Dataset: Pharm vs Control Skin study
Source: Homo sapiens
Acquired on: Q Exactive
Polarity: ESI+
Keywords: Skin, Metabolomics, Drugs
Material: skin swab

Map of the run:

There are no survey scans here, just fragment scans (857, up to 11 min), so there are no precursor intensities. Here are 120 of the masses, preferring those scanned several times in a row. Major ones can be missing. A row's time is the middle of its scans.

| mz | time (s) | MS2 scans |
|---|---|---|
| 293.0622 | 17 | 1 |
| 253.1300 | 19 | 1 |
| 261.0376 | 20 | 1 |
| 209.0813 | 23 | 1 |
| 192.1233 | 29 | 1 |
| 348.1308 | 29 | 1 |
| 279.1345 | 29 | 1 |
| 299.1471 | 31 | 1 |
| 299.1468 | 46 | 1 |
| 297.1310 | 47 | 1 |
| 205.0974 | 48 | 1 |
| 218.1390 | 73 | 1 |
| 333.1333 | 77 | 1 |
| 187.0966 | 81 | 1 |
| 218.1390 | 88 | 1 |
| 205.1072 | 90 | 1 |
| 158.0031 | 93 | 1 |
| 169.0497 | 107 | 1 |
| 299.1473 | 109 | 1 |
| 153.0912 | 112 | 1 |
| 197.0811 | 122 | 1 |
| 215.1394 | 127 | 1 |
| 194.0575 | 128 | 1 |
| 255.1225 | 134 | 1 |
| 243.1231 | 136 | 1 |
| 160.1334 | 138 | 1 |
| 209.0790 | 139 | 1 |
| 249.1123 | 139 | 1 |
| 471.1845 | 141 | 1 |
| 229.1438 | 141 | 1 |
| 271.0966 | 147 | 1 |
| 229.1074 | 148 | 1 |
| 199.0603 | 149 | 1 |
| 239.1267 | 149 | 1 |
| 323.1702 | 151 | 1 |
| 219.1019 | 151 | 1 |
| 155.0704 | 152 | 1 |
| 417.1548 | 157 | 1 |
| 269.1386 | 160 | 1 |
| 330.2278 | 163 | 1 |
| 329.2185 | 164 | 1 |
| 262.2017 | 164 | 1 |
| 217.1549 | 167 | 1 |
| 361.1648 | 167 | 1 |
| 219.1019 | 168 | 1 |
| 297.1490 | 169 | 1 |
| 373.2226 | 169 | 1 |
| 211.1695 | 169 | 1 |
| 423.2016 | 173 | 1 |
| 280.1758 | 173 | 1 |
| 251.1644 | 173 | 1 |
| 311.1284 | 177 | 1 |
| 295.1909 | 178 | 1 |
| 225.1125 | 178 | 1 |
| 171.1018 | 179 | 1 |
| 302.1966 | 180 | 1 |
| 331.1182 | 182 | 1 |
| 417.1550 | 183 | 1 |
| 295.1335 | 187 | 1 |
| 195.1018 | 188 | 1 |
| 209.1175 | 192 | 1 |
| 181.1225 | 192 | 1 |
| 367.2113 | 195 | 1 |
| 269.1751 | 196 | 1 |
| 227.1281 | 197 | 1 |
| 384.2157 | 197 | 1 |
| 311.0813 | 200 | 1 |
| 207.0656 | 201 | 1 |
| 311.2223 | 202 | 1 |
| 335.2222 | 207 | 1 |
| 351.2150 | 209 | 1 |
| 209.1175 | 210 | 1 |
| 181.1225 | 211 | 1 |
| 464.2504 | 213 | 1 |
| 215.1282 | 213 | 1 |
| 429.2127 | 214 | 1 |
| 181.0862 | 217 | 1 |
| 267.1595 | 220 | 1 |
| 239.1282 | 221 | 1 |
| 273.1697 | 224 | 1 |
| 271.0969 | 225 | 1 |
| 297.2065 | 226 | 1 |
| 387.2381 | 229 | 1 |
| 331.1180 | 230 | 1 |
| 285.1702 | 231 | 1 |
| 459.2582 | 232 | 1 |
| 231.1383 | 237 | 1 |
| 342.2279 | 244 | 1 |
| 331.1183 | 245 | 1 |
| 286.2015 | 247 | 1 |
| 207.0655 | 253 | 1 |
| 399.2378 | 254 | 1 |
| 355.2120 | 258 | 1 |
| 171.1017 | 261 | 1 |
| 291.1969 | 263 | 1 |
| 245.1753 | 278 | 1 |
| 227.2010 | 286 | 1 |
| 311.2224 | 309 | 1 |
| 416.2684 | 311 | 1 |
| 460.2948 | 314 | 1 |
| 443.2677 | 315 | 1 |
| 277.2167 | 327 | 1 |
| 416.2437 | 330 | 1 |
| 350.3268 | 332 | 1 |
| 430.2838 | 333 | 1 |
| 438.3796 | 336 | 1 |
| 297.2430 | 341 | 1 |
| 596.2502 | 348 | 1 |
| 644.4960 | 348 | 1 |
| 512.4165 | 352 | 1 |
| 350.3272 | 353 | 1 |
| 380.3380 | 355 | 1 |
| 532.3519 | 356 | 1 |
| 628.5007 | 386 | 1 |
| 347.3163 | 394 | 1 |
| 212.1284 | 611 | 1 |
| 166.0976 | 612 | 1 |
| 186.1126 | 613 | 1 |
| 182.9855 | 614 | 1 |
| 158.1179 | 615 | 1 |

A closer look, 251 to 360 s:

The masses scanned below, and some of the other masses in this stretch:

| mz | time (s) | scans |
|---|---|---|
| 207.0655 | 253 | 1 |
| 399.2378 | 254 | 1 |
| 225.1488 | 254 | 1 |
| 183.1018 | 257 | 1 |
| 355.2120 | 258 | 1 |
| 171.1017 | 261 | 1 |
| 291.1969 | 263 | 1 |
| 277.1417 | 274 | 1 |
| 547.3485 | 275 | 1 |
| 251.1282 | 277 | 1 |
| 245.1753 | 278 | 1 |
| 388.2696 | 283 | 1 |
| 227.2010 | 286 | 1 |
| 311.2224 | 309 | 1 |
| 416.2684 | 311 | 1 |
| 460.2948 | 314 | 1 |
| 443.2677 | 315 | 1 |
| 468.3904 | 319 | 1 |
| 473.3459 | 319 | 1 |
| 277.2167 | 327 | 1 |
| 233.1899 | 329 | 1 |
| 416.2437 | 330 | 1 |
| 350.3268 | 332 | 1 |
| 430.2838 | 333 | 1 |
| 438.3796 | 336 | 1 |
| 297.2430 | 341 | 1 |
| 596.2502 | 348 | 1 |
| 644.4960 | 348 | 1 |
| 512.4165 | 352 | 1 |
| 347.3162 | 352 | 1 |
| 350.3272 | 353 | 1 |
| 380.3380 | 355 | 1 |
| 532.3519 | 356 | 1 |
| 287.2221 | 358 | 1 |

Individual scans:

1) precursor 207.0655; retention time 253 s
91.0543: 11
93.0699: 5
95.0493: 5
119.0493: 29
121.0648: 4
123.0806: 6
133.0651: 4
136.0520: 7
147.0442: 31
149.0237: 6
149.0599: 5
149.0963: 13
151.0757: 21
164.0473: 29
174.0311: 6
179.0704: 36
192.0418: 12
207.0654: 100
Ion formula C11H11O4+; adduct and structure open.
Peaks:
91.0543 C7H7+ (C4H4O4 lost)
93.0699 C7H9+ (C4H2O4 lost)
95.0493 C6H7O+ (C5H4O3 lost)
119.0493 C8H7O+ (C3H4O3 lost)
121.0648 C8H9O+ (C3H2O3 lost)
133.0651 C9H9O+ (C2H2O3 lost)
136.0520 C8H8O2+•
147.0442 C9H7O2+ (C2H4O2 lost)
149.0237 C8H5O3+ (C3H6O lost)
149.0599 C9H9O2+ (C2H2O2 lost)
151.0757 C9H11O2+ (C2O2 lost)
164.0473 C9H8O3+•
174.0311 C10H6O3+•
179.0704 C10H11O3+ (CO lost)
192.0418 C10H8O4+•
207.0654 C11H11O4+ precursor

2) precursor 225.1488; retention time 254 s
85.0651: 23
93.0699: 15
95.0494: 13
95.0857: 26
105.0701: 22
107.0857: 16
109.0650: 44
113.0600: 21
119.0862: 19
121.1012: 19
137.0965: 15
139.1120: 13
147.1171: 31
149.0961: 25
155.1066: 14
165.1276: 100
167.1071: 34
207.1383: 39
Ion formula C13H21O3+; adduct and structure open.
Peaks:
85.0651 C5H9O+ (C8H12O2 lost)
93.0699 C7H9+ (C6H12O3 lost)
95.0494 C6H7O+ (C7H14O2 lost)
95.0857 C7H11+ (C6H10O3 lost)
105.0701 C8H9+ (C5H12O3 lost)
107.0857 C8H11+ (C5H10O3 lost)
109.0650 C7H9O+ (C6H12O2 lost)
113.0600 C6H9O2+ (C7H12O lost)
119.0862 C9H11+ (C4H10O3 lost)
121.1012 C9H13+ (C4H8O3 lost)
137.0965 C9H13O+ (C4H8O2 lost)
139.1120 C9H15O+ (C4H6O2 lost)
147.1171 C11H15+ (C2H6O3 lost)
149.0961 C10H13O+ (C3H8O2 lost)
155.1066 C9H15O2+ (C4H6O lost)
165.1276 C11H17O+ (C2H4O2 lost)
167.1071 C10H15O2+ (C3H6O lost)
207.1383 C13H19O2+ (H2O lost)

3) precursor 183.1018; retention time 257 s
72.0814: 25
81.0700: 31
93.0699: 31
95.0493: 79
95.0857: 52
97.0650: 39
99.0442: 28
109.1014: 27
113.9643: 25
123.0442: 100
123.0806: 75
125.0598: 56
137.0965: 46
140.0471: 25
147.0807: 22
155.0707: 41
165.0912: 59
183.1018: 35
Ion formula C10H15O3+; adduct and structure open.
Peaks:
81.0700 C6H9+ (C4H6O3 lost)
93.0699 C7H9+ (C3H6O3 lost)
95.0493 C6H7O+ (C4H8O2 lost)
95.0857 C7H11+ (C3H4O3 lost)
97.0650 C6H9O+ (C4H6O2 lost)
99.0442 C5H7O2+ (C5H8O lost)
109.1014 C8H13+ (C2H2O3 lost)
123.0442 C7H7O2+ (C3H8O lost)
125.0598 C7H9O2+ (C3H6O lost)
137.0965 C9H13O+ (CH2O2 lost)
140.0471 C7H8O3+•
147.0807 C10H11O+ (2 H2O lost)
155.0707 C8H11O3+ (C2H4 lost)
165.0912 C10H13O2+ (H2O lost)
183.1018 C10H15O3+ precursor

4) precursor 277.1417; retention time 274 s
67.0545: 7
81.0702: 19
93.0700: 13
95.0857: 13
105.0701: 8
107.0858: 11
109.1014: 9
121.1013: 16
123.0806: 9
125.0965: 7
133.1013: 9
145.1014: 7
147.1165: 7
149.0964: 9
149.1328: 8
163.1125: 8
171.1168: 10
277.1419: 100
C14H22NaO4+; most likely C14H22O4 as [M+Na]+. No structure assigned. A better scan would help confirm this.
Peaks:
67.0545 C5H7+
81.0702 C6H9+ (C8H13NaO4 lost)
93.0700 C7H9+ (C7H13NaO4 lost)
95.0857 C7H11+ (C7H11NaO4 lost)
105.0701 C8H9+ (C6H13NaO4 lost)
107.0858 C8H11+ (C6H11NaO4 lost)
109.1014 C8H13+ (C6H9NaO4 lost)
121.1013 C9H13+ (C5H9NaO4 lost)
125.0965 C8H13O+ (C6H9NaO3 lost)
133.1013 C10H13+ (C4H9NaO4 lost)
145.1014 C11H13+
147.1165 C11H15+ (C3H7NaO4 lost)
149.0964 C10H13O+ (C4H9NaO3 lost)
149.1328 C11H17+ (C3H5NaO4 lost)
163.1125 C11H15O+ (C3H7NaO3 lost)
171.1168 C13H15+
277.1419 C14H22NaO4+ precursor

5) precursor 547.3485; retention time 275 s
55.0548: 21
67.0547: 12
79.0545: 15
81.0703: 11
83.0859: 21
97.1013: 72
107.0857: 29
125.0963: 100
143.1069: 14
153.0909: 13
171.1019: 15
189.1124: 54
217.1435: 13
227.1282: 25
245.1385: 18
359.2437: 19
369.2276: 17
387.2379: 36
C28H51O10+; most likely C28H50O10 as [M+H]+. No structure assigned.
Peaks:
55.0548 C4H7+
67.0547 C5H7+
79.0545 C6H7+
81.0703 C6H9+
83.0859 C6H11+
97.1013 C7H13+
107.0857 C8H11+
125.0963 C8H13O+
143.1069 C8H15O2+
153.0909 C9H13O2+
171.1019 C9H15O3+
189.1124 C9H17O4+
217.1435 C11H21O4+
227.1282 C12H19O4+
245.1385 C12H21O5+
359.2437 C19H35O6+ (C9H16O4 lost)
369.2276 C20H33O6+ (C8H18O4 lost)
387.2379 C20H35O7+ (C8H16O3 lost)

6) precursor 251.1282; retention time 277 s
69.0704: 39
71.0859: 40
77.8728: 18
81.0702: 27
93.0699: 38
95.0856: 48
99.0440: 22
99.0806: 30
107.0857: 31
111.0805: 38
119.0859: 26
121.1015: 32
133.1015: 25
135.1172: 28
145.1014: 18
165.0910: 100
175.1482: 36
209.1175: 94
C14H19O4+; most likely C14H18O4 as [M+H]+. No structure assigned.
Peaks:
69.0704 C5H9+ (C9H10O4 lost)
71.0859 C5H11+ (C9H8O4 lost)
81.0702 C6H9+ (C8H10O4 lost)
93.0699 C7H9+ (C7H10O4 lost)
95.0856 C7H11+ (C7H8O4 lost)
99.0440 C5H7O2+ (C9H12O2 lost)
99.0806 C6H11O+ (C8H8O3 lost)
107.0857 C8H11+ (C6H8O4 lost)
111.0805 C7H11O+ (C7H8O3 lost)
119.0859 C9H11+ (C5H8O4 lost)
121.1015 C9H13+ (C5H6O4 lost)
133.1015 C10H13+ (C4H6O4 lost)
135.1172 C10H15+ (C4H4O4 lost)
145.1014 C11H13+ (C3H6O4 lost)
165.0910 C10H13O2+ (C4H6O2 lost)
209.1175 C12H17O3+ (C2H2O lost)
Structure candidates for C14H18O4 [M+H]+, most likely first:
C=C(C)C(=O)OC1C2CC3(C)C1OC(=O)C3C2C (5%)
C=C(C)C(=O)OC1C2OC(=O)C3CC1C(C)(C)C32 (5%)
none of these (90%)

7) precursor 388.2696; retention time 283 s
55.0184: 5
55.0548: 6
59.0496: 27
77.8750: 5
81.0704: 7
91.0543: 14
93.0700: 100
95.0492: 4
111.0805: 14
Ion formula C20H38NO6+; adduct and structure open.
Peaks:
55.0184 C3H3O+
55.0548 C4H7+
59.0496 C3H7O+
81.0704 C6H9+
91.0543 C7H7+
93.0700 C7H9+
95.0492 C6H7O+
111.0805 C7H11O+

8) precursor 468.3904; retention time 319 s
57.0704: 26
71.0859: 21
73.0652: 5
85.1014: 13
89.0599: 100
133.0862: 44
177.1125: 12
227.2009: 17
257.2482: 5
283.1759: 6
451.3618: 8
Tentatively Hexaethylene glycol monododecyl ether, CCCCCCCCCCCCOCCOCCOCCOCCOCCOCCO or a related isomer (C24H50O7, [M+NH4]+). Class: Organooxygen compounds.
Peaks:
57.0704 C4H9+
71.0859 C5H11+
73.0652 C4H9O+
85.1014 C6H13+
227.2009 C14H27O2+
257.2482 C16H33O2+
283.1759 C12H27O7+ (C12H27N lost)

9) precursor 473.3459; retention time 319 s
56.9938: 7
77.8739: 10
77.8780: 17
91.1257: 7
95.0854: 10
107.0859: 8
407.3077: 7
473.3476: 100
Comes out with scan 8, and together they fit one molecule, C24H50O7, as [M+NH4]+ there and [M+Na]+ here. The ion is then C24H50NaO7+.

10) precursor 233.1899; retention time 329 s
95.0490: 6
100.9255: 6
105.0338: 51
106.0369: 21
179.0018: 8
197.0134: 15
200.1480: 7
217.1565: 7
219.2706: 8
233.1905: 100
Tentative composition C16H25O+.

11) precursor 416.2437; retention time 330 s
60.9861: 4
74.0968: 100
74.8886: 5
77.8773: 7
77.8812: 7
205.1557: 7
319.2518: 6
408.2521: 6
Tentative composition C24H34NO5+.
Peaks:
74.0968 C4H12N+

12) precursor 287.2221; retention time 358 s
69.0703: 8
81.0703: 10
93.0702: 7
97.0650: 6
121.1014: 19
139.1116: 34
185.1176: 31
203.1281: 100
C16H31O4+; most likely C16H30O4 as [M+H]+. No structure assigned. Class: Fatty Acyls.
Peaks:
69.0703 C5H9+
81.0703 C6H9+
93.0702 C7H9+
97.0650 C6H9O+ (C10H22O3 lost)
121.1014 C9H13+
139.1116 C9H15O+ (C7H16O3 lost)
185.1176 C10H17O3+ (C6H14O lost)
203.1281 C10H19O4+ (C6H12 lost)

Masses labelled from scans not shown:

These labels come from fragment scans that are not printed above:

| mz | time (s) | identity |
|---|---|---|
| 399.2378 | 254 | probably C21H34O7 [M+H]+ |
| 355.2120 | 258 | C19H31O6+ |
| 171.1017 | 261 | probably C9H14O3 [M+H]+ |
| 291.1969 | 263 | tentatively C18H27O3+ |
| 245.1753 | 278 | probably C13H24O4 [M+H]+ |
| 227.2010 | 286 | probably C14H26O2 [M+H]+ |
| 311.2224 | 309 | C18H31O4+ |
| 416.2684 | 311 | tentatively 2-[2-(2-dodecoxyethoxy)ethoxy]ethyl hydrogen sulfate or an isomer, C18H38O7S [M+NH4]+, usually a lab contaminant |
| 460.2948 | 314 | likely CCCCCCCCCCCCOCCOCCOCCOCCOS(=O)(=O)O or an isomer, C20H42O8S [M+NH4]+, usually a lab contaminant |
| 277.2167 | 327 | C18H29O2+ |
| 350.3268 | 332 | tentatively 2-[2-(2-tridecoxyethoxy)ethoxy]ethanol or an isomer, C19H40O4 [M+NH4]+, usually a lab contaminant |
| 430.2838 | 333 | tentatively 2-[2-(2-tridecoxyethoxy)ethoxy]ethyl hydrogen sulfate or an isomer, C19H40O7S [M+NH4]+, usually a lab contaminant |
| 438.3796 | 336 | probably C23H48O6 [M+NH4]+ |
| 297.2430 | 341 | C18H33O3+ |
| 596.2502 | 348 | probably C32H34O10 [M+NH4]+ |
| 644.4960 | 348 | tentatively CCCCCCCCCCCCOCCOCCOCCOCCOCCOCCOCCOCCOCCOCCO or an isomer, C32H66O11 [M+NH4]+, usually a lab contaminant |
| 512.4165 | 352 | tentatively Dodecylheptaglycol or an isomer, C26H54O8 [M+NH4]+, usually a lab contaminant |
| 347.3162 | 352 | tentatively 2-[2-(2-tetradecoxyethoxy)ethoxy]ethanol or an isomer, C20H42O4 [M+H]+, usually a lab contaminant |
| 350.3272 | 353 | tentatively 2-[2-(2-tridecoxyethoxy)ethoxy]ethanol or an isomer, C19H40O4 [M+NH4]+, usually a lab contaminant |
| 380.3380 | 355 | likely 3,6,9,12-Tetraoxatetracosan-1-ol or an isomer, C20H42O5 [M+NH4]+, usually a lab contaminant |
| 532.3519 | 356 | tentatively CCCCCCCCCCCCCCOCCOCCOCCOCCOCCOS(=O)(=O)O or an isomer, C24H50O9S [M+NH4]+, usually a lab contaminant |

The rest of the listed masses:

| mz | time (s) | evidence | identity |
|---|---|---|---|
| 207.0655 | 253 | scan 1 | C11H11O4+ |
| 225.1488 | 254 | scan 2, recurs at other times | C13H21O3+ (perhaps background, or a peak's tail) |
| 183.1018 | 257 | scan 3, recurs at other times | C10H15O3+ (perhaps background, or a peak's tail) |
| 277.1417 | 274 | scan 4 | probably C14H22O4 [M+Na]+ |
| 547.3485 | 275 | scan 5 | probably C28H50O10 [M+H]+ |
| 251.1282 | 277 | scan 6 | probably C14H18O4 [M+H]+ |
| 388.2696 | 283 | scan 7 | C20H38NO6+ |
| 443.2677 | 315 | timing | probably [M+H]+ of the molecule that gives 460.2948 (likely CCCCCCCCCCCCOCCOCCOCCOCCOS(=O)(=O)O or an isomer), usually a lab contaminant |
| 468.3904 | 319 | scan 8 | tentatively Hexaethylene glycol monododecyl ether or an isomer, C24H50O7 [M+NH4]+, usually a lab contaminant |
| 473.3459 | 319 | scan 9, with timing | probably [M+Na]+ of the molecule that gives 468.3904 (tentatively Hexaethylene glycol monododecyl ether or an isomer), usually a lab contaminant |
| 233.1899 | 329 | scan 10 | tentatively C16H25O+ |
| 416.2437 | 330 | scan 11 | tentatively C24H34NO5+ |
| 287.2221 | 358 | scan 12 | probably C16H30O4 [M+H]+ |

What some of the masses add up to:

- At 314 s, 2 masses probably come from one molecule, likely CCCCCCCCCCCCOCCOCCOCCOCCOS(=O)(=O)O or an isomer (C20H42O8S), usually a lab contaminant: 460.2948 [M+NH4]+ and 443.2677 [M+H]+.
- At 319 s, 2 masses probably come from one molecule, tentatively Hexaethylene glycol monododecyl ether or an isomer (C24H50O7), usually a lab contaminant: 468.3904 [M+NH4]+ and 473.3459 [M+Na]+.